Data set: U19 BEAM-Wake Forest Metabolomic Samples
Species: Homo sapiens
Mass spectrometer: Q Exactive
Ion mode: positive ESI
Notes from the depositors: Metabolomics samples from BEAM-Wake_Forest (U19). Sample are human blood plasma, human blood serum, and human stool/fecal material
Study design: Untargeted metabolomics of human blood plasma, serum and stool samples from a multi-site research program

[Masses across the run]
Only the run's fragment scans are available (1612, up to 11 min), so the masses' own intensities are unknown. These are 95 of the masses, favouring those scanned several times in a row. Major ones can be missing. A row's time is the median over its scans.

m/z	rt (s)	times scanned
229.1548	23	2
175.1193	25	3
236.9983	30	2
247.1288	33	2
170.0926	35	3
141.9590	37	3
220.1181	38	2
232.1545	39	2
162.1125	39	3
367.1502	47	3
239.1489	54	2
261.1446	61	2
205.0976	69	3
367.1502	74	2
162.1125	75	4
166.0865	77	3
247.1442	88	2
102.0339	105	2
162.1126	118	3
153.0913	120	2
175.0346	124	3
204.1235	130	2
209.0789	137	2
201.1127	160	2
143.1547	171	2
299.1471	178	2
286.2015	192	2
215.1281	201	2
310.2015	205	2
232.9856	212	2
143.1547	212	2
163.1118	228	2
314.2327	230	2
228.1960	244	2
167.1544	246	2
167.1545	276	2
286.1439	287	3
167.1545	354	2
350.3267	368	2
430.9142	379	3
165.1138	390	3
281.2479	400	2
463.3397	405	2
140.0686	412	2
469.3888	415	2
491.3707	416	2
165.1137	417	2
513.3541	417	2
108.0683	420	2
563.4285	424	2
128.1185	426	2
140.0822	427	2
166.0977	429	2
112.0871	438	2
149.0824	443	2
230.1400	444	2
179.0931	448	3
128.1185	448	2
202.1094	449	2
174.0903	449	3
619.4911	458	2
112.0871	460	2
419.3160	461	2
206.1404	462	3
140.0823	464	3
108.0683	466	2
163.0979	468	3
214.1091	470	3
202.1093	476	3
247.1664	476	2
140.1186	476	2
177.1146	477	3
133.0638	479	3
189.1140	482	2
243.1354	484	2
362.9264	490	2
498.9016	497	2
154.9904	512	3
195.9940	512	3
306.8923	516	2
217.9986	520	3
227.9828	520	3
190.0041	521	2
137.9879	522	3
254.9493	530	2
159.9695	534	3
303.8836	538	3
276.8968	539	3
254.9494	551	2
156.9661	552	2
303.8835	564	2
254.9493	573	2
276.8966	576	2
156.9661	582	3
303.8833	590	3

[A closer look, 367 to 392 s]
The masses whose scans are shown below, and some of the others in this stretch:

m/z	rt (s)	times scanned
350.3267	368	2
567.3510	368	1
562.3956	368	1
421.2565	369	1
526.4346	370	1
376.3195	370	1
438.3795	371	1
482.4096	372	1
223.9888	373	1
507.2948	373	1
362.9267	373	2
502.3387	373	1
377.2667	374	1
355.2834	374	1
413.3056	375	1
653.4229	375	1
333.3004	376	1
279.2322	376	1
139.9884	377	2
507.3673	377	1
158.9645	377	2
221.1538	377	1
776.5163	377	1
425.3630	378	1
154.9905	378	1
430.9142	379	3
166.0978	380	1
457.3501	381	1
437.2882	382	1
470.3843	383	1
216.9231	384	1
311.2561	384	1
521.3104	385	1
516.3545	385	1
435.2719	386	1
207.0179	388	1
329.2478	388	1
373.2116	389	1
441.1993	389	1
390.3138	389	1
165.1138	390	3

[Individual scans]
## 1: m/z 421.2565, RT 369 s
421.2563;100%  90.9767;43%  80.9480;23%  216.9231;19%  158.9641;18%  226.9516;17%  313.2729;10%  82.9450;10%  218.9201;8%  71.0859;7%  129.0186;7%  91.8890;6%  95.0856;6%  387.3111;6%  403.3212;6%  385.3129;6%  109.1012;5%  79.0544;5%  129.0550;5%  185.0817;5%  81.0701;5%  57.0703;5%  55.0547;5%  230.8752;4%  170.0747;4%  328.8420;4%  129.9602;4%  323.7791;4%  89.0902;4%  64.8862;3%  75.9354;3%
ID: The ion is C22H38NaO6+. This ion alone may not settle the call. Some main peaks are unassigned, so the spectrum may be mixed.

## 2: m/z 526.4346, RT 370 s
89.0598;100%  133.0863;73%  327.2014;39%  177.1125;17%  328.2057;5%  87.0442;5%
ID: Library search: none. Formula: undetermined. By mass alone: 133.0863 C6H13O3+, 89.0598 C4H9O2+.

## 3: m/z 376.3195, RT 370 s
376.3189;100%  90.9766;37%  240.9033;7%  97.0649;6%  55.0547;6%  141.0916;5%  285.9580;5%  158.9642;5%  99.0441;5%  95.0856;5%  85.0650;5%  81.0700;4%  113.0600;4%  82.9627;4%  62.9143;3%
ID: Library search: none. Formula: undetermined. By mass alone: 141.0916 C8H13O2+, 113.0600 C6H9O2+, 99.0441 C5H7O2+, 97.0649 C6H9O+, 95.0856 C7H11+, 85.0650 C5H9O+, 81.0700 C6H9+, 55.0547 C4H7+.

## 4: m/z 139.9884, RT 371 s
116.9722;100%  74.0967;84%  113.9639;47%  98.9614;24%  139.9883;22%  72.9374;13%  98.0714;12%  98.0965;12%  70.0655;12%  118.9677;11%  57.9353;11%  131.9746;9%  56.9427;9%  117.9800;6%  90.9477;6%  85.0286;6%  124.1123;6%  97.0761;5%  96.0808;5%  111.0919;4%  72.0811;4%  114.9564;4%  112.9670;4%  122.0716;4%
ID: Likely inorganic or metal-containing ion. A better scan would help confirm this. (p = 0.78)

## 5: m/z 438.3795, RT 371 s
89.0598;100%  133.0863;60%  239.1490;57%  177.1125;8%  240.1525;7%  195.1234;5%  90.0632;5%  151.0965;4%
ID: Likely formula C23H48O6 ([M+NH4]+, ion C23H52NO6+). (p = 0.88). Likely class: Organooxygen compounds.
Structure candidates for C23H48O6 [M+NH4]+, most likely first:
  20% 2-[2-[2-[2-(2-tridecoxyethoxy)ethoxy]ethoxy]ethoxy]ethanol, CCCCCCCCCCCCCOCCOCCOCCOCCOCCO
  11% CCCCCCCCCCCC(C)OCCOCCOCCOCCOCCO (in silico)
  69% not listed
Peak formulas, by exact mass:
  m/z 239.1490 C10H23O6+
  m/z 195.1234 C8H19O5+
  m/z 151.0965 C6H15O4+

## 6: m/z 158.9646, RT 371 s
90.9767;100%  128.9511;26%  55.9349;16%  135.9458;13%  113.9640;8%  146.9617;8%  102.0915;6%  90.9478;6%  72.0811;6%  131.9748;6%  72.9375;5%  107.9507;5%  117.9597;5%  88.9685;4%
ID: Likely salt cluster ion. (p = 0.80)

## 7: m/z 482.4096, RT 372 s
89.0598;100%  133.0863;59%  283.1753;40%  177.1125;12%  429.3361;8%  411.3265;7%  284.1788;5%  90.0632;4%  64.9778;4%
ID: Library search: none. Formula: undetermined. By mass alone: 133.0863 C6H13O3+, 89.0598 C4H9O2+.

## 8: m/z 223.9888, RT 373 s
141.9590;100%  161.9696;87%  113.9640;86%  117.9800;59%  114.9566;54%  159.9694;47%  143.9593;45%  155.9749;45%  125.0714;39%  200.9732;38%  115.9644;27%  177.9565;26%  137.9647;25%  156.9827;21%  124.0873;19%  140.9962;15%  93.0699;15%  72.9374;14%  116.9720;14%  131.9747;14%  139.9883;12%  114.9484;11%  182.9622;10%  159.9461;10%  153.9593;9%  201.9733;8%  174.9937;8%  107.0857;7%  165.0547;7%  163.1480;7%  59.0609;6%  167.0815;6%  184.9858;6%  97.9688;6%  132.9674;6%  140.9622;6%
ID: Likely inorganic or metal-containing ion. (p = 0.80)

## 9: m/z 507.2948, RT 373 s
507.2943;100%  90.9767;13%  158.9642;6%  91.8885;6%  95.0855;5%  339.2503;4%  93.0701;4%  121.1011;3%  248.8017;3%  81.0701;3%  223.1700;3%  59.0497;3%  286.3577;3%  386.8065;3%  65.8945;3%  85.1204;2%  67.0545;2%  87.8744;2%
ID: Tentative composition C26H44NaO8+. This ion alone may not settle the call.

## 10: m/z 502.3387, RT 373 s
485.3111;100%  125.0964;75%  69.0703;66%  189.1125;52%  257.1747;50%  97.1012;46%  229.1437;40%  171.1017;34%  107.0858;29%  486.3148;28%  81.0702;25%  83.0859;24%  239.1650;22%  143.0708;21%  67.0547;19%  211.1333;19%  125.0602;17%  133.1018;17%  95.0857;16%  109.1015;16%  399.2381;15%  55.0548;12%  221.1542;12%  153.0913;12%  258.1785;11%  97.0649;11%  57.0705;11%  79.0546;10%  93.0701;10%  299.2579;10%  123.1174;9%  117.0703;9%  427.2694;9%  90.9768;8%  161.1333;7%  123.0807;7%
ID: Likely formula C26H44O8 ([M+NH4]+, ion C26H48NO8+). (p = 0.89).
Peak formulas, by exact mass:
  m/z 485.3111 C26H45O8+ (NH3 lost)
  m/z 427.2694 C23H39O7+ (C3H9NO lost)
  m/z 399.2381 C21H35O7+
  m/z 299.2579 C18H35O3+
  m/z 257.1747 C14H25O4+
  m/z 239.1650 C14H23O3+
  m/z 229.1437 C12H21O4+
  m/z 221.1542 C14H21O2+
  m/z 211.1333 C12H19O3+
  m/z 189.1125 C9H17O4+
  m/z 171.1017 C9H15O3+
  m/z 161.1333 C12H17+
  m/z 153.0913 C9H13O2+
  m/z 143.0708 C7H11O3+
  m/z 133.1018 C10H13+
  m/z 125.0964 C8H13O+
  m/z 125.0602 C7H9O2+
  m/z 123.1174 C9H15+
  m/z 123.0807 C8H11O+
  m/z 117.0703 C9H9+
  m/z 109.1015 C8H13+
  m/z 107.0858 C8H11+
  m/z 97.1012 C7H13+
  m/z 97.0649 C6H9O+
  m/z 95.0857 C7H11+
  m/z 93.0701 C7H9+
  m/z 83.0859 C6H11+
  m/z 81.0702 C6H9+
  m/z 79.0546 C6H7+
  m/z 69.0703 C5H9+
  m/z 67.0547 C5H7+
  m/z 57.0705 C4H9+
  m/z 55.0548 C4H7+

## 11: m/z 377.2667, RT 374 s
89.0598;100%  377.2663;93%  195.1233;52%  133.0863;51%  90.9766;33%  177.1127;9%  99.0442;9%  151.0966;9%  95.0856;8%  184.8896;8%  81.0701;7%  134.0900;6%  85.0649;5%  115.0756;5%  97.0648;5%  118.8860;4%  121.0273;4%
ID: Probably MG 18:2, C21H38O4, as [M+Na]+. This ion alone may not settle the call. (p = 0.78).
Peak formulas, by exact mass:
  m/z 377.2663 C21H38NaO4+ (precursor)
  m/z 151.0966 C6H15O4+
  m/z 115.0756 C6H11O2+
  m/z 99.0442 C5H7O2+
  m/z 97.0648 C6H9O+
  m/z 95.0856 C7H11+
  m/z 85.0649 C5H9O+
  m/z 81.0701 C6H9+

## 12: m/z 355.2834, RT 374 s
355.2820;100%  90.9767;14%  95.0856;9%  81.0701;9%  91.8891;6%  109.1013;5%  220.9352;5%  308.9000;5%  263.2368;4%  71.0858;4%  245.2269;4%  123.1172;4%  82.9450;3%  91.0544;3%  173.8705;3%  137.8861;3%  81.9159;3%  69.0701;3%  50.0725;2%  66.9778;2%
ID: Elutes with scan 11, and the two masses fit one molecule, C21H38O4, as [M+Na]+ there and [M+H]+ here. Without that clue: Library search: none. Formula: undetermined. By mass alone: 123.1172 C9H15+, 109.1013 C8H13+, 95.0856 C7H11+, 91.0544 C7H7+, 81.0701 C6H9+, 71.0858 C5H11+, 69.0701 C5H9+.

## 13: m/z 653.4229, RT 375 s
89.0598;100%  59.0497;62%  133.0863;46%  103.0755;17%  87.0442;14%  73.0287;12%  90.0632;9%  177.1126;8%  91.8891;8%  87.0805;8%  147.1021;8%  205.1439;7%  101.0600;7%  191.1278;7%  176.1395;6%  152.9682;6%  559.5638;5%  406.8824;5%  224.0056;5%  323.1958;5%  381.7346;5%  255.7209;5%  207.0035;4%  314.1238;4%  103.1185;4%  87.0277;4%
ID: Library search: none. Formula: undetermined. By mass alone: 147.1021 C7H15O3+, 133.0863 C6H13O3+, 103.0755 C5H11O2+, 101.0600 C5H9O2+, 89.0598 C4H9O2+, 87.0805 C5H11O+, 87.0442 C4H7O2+, 73.0287 C3H5O2+, 59.0497 C3H7O+.

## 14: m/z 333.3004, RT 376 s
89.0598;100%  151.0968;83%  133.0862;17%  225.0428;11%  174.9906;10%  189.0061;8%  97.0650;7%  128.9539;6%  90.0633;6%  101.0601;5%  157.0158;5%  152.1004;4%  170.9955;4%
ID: Tentatively 2-[2-(2-tridecoxyethoxy)ethoxy]ethanol, CCCCCCCCCCCCCOCCOCCOCCO or a related isomer (C19H40O4, [M+H]+). (p = 0.61). Likely class: Organooxygen compounds.
Peak formulas, by exact mass:
  m/z 151.0968 C6H15O4+
  m/z 101.0601 C5H9O2+
  m/z 97.0650 C6H9O+

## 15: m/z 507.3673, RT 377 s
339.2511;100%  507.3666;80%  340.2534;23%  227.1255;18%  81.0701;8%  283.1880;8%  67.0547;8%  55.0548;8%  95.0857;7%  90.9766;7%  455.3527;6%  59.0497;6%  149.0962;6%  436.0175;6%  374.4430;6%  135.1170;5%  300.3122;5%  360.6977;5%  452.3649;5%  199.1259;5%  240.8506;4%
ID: Tentative composition C28H52NaO6+. This ion alone may not settle the call. (p = 0.53).
Peak formulas, by exact mass:
  m/z 507.3666 C28H52NaO6+ (precursor)
  m/z 339.2511 C18H36NaO4+
  m/z 283.1880 C14H28NaO4+
  m/z 227.1255 C10H20NaO4+
  m/z 149.0962 C10H13O+
  m/z 135.1170 C10H15+
  m/z 95.0857 C7H11+
  m/z 81.0701 C6H9+
  m/z 67.0547 C5H7+
  m/z 59.0497 C3H7O+
  m/z 55.0548 C4H7+

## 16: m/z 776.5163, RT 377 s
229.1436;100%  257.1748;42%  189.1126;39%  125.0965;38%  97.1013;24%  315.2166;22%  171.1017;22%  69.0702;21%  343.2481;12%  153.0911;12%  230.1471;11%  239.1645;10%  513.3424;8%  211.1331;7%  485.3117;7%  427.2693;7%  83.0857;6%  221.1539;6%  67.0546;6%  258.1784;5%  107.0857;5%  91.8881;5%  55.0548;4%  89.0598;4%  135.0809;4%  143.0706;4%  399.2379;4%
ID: Likely formula C40H70O13 ([M+NH4]+, ion C40H74NO13+). (p = 0.80).
Peak formulas, by exact mass:
  m/z 513.3424 C28H49O8+
  m/z 485.3117 C26H45O8+
  m/z 427.2693 C23H39O7+
  m/z 399.2379 C21H35O7+
  m/z 343.2481 C19H35O5+
  m/z 315.2166 C17H31O5+
  m/z 257.1748 C14H25O4+
  m/z 239.1645 C14H23O3+
  m/z 229.1436 C12H21O4+
  m/z 221.1539 C14H21O2+
  m/z 211.1331 C12H19O3+
  m/z 189.1126 C9H17O4+
  m/z 171.1017 C9H15O3+
  m/z 153.0911 C9H13O2+
  m/z 143.0706 C7H11O3+
  m/z 135.0809 C9H11O+
  m/z 125.0965 C8H13O+
  m/z 107.0857 C8H11+
  m/z 97.1013 C7H13+
  m/z 89.0598 C4H9O2+
  m/z 83.0857 C6H11+
  m/z 69.0702 C5H9+
  m/z 67.0546 C5H7+
  m/z 55.0548 C4H7+

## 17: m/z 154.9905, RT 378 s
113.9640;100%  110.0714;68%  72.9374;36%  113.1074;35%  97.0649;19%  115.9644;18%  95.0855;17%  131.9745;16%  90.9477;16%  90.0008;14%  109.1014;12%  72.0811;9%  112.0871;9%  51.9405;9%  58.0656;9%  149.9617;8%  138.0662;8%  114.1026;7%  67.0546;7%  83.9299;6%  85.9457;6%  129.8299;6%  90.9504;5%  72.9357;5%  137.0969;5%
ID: Likely iron adduct ion: FeC4H7N2O+. (p = 0.97)

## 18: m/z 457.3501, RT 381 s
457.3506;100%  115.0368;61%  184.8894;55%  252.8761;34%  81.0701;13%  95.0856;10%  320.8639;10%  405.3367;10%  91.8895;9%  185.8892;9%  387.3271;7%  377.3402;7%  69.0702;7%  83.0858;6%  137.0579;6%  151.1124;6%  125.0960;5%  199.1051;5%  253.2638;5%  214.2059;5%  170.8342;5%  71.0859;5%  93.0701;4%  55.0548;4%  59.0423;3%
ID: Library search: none. Formula: undetermined. By mass alone: 151.1124 C10H15O+, 125.0960 C8H13O+, 95.0856 C7H11+, 93.0701 C7H9+, 83.0858 C6H11+, 81.0701 C6H9+, 71.0859 C5H11+, 69.0702 C5H9+.

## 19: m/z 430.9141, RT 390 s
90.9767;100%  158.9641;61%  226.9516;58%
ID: Likely salt cluster ion. (p = 0.84)

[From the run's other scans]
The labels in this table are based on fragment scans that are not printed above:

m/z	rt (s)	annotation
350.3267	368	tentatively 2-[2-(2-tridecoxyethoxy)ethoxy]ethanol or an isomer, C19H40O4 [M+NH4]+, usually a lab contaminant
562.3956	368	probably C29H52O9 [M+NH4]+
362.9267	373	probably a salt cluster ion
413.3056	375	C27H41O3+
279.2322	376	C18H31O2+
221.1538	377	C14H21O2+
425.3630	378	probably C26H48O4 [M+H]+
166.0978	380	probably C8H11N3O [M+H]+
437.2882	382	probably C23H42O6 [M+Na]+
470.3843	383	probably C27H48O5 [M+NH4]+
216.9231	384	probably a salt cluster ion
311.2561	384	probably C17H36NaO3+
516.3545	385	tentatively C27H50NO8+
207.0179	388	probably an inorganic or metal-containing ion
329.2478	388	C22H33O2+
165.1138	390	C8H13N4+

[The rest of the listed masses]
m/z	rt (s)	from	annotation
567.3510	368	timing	probably [M+Na]+ of the molecule that gives 562.3956 (C29H52O9)
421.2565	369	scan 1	probably C22H38NaO6+ (the spectrum may be mixed)
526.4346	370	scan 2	unassigned
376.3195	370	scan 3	unassigned
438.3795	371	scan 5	probably C23H48O6 [M+NH4]+
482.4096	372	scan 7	unassigned
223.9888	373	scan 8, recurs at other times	probably an inorganic or metal-containing ion (perhaps background, or a peak's tail)
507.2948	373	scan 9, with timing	probably [M+Na]+ of the molecule that gives 502.3387 (C26H44O8)
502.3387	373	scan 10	probably C26H44O8 [M+NH4]+
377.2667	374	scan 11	likely MG 18:2, C21H38O4 [M+Na]+
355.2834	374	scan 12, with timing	probably [M+H]+ of the molecule that gives 377.2667 (likely MG 18:2)
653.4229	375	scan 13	unassigned
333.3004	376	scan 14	tentatively 2-[2-(2-tridecoxyethoxy)ethoxy]ethanol or an isomer, C19H40O4 [M+H]+, usually a lab contaminant
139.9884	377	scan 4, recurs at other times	probably an inorganic or metal-containing ion (perhaps background, or a peak's tail)
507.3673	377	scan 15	tentatively C28H52NaO6+
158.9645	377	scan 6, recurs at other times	probably a salt cluster ion (perhaps background, or a peak's tail)
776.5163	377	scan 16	probably C40H70O13 [M+NH4]+
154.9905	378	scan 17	probably an iron adduct ion
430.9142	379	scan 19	probably a salt cluster ion
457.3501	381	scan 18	unassigned
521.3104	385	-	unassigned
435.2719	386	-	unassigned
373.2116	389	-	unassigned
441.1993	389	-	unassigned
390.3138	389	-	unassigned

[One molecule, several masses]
- At 368 s, 2 masses probably come from one molecule, C29H52O9: 562.3956 [M+NH4]+ and 567.3510 [M+Na]+.
- At 373 s, 2 masses probably come from one molecule, C26H44O8: 502.3387 [M+NH4]+ and 507.2948 [M+Na]+.
- At 374 s, 2 masses probably come from one molecule, likely MG 18:2 (C21H38O4): 377.2667 [M+Na]+ and 355.2834 [M+H]+.